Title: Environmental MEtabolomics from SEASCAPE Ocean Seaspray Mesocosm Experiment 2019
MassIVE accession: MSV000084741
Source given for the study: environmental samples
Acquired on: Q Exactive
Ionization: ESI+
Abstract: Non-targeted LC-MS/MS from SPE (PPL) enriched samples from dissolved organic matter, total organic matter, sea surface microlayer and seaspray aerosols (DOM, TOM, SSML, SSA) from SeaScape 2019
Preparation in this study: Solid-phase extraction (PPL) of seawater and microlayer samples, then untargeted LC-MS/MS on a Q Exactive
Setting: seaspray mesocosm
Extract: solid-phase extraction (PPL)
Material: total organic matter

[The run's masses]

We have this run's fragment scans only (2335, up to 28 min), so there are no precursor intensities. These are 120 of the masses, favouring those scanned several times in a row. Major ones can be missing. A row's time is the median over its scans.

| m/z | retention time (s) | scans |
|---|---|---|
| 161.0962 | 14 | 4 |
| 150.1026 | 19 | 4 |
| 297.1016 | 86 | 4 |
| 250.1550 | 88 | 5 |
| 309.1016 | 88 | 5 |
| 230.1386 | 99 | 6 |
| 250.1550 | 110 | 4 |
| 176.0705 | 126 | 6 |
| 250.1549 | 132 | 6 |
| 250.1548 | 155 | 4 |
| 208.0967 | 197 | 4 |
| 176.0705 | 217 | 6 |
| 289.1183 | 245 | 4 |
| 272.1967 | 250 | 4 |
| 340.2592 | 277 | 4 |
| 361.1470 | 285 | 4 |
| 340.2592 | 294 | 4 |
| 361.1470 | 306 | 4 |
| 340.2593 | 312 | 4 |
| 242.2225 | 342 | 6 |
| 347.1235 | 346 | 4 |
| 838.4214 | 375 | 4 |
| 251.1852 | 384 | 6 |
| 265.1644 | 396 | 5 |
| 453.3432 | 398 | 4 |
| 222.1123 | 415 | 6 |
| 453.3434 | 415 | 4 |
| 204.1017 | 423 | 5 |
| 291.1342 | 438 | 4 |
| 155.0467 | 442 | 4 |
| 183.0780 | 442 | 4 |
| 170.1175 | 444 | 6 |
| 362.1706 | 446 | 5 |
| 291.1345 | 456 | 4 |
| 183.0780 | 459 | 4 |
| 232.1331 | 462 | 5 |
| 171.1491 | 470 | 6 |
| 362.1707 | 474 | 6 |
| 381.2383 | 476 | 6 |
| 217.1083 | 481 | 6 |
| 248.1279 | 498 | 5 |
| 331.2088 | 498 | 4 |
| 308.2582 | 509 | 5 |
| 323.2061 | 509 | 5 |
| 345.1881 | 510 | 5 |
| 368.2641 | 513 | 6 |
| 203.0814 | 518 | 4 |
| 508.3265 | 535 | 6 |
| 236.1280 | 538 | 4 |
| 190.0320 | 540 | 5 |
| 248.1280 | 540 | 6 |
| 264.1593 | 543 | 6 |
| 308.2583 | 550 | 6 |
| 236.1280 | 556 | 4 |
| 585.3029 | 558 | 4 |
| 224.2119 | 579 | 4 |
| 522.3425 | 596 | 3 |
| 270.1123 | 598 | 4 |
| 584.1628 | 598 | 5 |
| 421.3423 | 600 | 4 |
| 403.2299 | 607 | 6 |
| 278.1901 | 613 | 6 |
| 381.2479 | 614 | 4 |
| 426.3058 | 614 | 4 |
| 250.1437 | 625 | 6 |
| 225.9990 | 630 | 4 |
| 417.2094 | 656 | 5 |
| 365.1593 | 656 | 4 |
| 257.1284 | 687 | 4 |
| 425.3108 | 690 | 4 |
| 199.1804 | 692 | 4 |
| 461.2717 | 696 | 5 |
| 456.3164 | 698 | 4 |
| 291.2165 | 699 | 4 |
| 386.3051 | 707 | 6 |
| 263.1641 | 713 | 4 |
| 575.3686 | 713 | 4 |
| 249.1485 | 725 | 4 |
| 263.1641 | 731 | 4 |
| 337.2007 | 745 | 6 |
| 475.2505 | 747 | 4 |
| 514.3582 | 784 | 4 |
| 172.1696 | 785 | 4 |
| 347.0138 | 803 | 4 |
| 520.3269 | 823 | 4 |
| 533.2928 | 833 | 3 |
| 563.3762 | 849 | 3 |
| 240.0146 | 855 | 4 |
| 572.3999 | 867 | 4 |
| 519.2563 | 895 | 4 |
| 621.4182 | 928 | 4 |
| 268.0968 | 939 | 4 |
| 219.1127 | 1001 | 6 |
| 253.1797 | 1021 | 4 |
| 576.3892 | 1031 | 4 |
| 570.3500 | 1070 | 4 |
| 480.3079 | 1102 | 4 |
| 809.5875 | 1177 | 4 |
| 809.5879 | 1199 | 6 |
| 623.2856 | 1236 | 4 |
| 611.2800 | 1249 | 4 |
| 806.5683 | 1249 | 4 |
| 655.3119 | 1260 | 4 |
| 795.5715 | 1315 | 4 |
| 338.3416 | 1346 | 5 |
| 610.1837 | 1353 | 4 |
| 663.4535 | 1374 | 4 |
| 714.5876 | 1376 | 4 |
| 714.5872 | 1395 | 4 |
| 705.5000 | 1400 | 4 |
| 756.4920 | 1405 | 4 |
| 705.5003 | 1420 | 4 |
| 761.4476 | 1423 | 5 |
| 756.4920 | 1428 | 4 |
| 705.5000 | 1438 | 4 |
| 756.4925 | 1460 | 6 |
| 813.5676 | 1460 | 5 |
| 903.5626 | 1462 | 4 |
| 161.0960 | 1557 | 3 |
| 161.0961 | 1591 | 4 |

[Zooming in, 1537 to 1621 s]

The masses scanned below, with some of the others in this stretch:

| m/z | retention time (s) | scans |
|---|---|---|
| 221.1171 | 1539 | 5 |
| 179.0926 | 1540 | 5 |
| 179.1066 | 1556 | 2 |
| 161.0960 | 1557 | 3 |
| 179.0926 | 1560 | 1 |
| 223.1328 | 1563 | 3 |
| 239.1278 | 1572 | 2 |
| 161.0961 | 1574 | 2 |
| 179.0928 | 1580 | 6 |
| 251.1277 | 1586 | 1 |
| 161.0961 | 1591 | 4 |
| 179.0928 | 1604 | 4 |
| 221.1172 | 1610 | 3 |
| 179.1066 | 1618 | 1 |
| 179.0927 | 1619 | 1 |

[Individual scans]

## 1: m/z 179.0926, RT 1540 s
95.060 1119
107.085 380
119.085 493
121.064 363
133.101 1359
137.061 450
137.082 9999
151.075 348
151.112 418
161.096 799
Tentative composition C8H11N4O+.
Fragment ions:
m/z 137.082 C6H9N4+
m/z 95.060 C5H7N2+

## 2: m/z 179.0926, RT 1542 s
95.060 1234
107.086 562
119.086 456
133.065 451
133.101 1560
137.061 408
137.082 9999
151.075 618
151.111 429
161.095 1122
Tentative composition C8H11N4O+.
Fragment ions:
m/z 137.082 C6H9N4+
m/z 95.060 C5H7N2+

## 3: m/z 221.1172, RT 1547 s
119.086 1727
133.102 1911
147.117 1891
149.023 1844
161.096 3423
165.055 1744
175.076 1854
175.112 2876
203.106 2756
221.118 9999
C13H17O3+; most likely C13H16O3 as [M+H]+. No structure assigned.
Fragment ions:
m/z 221.118 precursor
m/z 203.106 C13H15O2+
m/z 175.112 C12H15O+
m/z 175.076 C11H11O2+
m/z 165.055 C9H9O3+
m/z 161.096 C11H13O+
m/z 149.023 C8H5O3+
m/z 147.117 C11H15+
m/z 133.102 C10H13+
m/z 119.086 C9H11+

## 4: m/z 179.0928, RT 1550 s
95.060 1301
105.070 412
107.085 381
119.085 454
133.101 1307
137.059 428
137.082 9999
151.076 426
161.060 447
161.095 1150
Tentative composition C8H11N4O+.
Fragment ions:
m/z 137.082 C6H9N4+
m/z 95.060 C5H7N2+

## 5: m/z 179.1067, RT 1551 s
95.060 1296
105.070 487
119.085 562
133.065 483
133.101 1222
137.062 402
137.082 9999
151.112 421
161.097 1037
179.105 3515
The ion is C11H15O2+. Some main peaks are unassigned, so the spectrum may be mixed.

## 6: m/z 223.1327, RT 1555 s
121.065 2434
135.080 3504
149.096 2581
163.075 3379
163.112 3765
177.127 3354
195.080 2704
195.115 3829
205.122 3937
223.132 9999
C13H19O3+; most likely C13H18O3 as [M+H]+. No structure assigned.
Chance of each structure for C13H18O3 [M+H]+:
CC(=O)C=CC12OC1(C)C(=O)CCC2(C)C, p=0.21
not listed, p=0.79
Fragment ions:
m/z 223.132 precursor
m/z 205.122 C13H17O2+
m/z 177.127 C12H17O+
m/z 163.112 C11H15O+
m/z 163.075 C10H11O2+
m/z 149.096 C10H13O+
m/z 135.080 C9H11O+
m/z 121.065 C8H9O+

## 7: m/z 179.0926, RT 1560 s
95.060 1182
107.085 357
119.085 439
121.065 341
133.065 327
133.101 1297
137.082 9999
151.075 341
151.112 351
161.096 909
Tentative composition C8H11N4O+.
Fragment ions:
m/z 137.082 C6H9N4+
m/z 95.060 C5H7N2+

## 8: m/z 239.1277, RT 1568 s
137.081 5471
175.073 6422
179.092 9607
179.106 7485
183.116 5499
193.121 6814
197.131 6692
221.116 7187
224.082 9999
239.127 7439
Tentative composition C13H19O4+.
Chance of each structure for C13H18O4 [M+H]+:
CC12CCC(=O)C(CCC(=O)O)C1CCC2=O, p=0.08
C=CC1CC2(C(=O)OC)CCCC1(C)OC2=O, p=0.05
CC12C=CC3(OO1)C(C)(C)CCC(=O)C3(C)O2, p=0.05
not listed, p=0.82
Fragment ions:
m/z 239.127 precursor
m/z 221.116 C13H17O3+
m/z 193.121 C12H17O2+
m/z 179.106 C11H15O2+
m/z 137.081 C5H13O4+

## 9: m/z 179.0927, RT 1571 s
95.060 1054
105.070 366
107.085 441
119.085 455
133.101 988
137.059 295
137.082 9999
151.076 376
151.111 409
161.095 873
Tentative composition C8H11N4O+.
Fragment ions:
m/z 137.082 C6H9N4+
m/z 95.060 C5H7N2+

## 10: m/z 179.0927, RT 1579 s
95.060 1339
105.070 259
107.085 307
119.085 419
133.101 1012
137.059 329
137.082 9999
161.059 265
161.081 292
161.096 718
Tentative composition C8H11N4O+.
Fragment ions:
m/z 137.082 C6H9N4+
m/z 95.060 C5H7N2+

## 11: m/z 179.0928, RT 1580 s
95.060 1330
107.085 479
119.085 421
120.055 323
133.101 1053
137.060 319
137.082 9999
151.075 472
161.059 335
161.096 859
Tentative composition C8H11N4O+.
Fragment ions:
m/z 137.082 C6H9N4+
m/z 95.060 C5H7N2+

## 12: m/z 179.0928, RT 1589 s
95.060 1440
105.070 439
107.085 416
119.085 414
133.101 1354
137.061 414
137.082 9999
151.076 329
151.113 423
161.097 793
Tentative composition C8H11N4O+.
Fragment ions:
m/z 137.082 C6H9N4+
m/z 95.060 C5H7N2+

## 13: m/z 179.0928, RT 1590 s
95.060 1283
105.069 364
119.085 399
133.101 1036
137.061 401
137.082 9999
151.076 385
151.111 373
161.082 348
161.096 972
Tentative composition C8H11N4O+.
Fragment ions:
m/z 137.082 C6H9N4+
m/z 95.060 C5H7N2+

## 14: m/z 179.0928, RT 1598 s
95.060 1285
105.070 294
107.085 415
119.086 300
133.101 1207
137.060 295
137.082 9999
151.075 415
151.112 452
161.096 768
Tentative composition C8H11N4O+.
Fragment ions:
m/z 137.082 C6H9N4+
m/z 95.060 C5H7N2+

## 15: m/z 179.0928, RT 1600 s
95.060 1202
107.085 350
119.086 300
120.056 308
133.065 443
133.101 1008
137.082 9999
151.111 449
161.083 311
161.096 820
Tentative composition C8H11N4O+.
Fragment ions:
m/z 137.082 C6H9N4+
m/z 95.060 C5H7N2+

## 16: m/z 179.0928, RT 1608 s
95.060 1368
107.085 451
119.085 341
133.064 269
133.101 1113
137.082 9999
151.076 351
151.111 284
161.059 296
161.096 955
Tentative composition C8H11N4O+.
Fragment ions:
m/z 137.082 C6H9N4+
m/z 95.060 C5H7N2+

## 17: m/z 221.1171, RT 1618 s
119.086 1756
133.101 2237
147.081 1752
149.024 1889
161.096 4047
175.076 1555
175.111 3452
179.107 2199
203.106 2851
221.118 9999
C13H17O3+; most likely C13H16O3 as [M+H]+. No structure assigned.
Fragment ions:
m/z 221.118 precursor
m/z 203.106 C13H15O2+
m/z 179.107 C11H15O2+
m/z 175.111 C12H15O+
m/z 175.076 C11H11O2+
m/z 161.096 C11H13O+
m/z 149.024 C8H5O3+
m/z 147.081 C10H11O+
m/z 133.101 C10H13+
m/z 119.086 C9H11+

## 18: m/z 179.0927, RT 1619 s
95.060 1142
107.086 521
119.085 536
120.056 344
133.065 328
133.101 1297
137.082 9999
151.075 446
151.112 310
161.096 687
Tentative composition C8H11N4O+.
Fragment ions:
m/z 137.082 C6H9N4+
m/z 95.060 C5H7N2+

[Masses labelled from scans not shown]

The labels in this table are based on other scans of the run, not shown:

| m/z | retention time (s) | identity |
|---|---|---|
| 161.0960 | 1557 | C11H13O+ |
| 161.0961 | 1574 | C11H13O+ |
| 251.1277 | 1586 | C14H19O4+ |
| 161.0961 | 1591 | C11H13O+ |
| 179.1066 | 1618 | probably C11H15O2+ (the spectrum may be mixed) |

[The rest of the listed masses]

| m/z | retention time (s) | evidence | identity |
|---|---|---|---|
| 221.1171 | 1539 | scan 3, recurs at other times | probably C13H16O3 [M+H]+ (perhaps background, or a peak's tail) |
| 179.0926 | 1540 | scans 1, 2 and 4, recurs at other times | tentatively C8H11N4O+ (perhaps background, or a peak's tail) |
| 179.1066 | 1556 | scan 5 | probably C11H15O2+ (the spectrum may be mixed) |
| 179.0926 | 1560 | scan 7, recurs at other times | tentatively C8H11N4O+ (perhaps background, or a peak's tail) |
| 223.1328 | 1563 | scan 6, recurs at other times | probably C13H18O3 [M+H]+ (perhaps background, or a peak's tail) |
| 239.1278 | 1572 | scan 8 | tentatively C13H19O4+ |
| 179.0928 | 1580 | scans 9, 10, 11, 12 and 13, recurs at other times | tentatively C8H11N4O+ (perhaps background, or a peak's tail) |
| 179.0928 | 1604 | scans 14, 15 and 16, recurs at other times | tentatively C8H11N4O+ (perhaps background, or a peak's tail) |
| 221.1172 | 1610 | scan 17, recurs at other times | probably C13H16O3 [M+H]+ (perhaps background, or a peak's tail) |
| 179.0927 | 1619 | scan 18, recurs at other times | tentatively C8H11N4O+ (perhaps background, or a peak's tail) |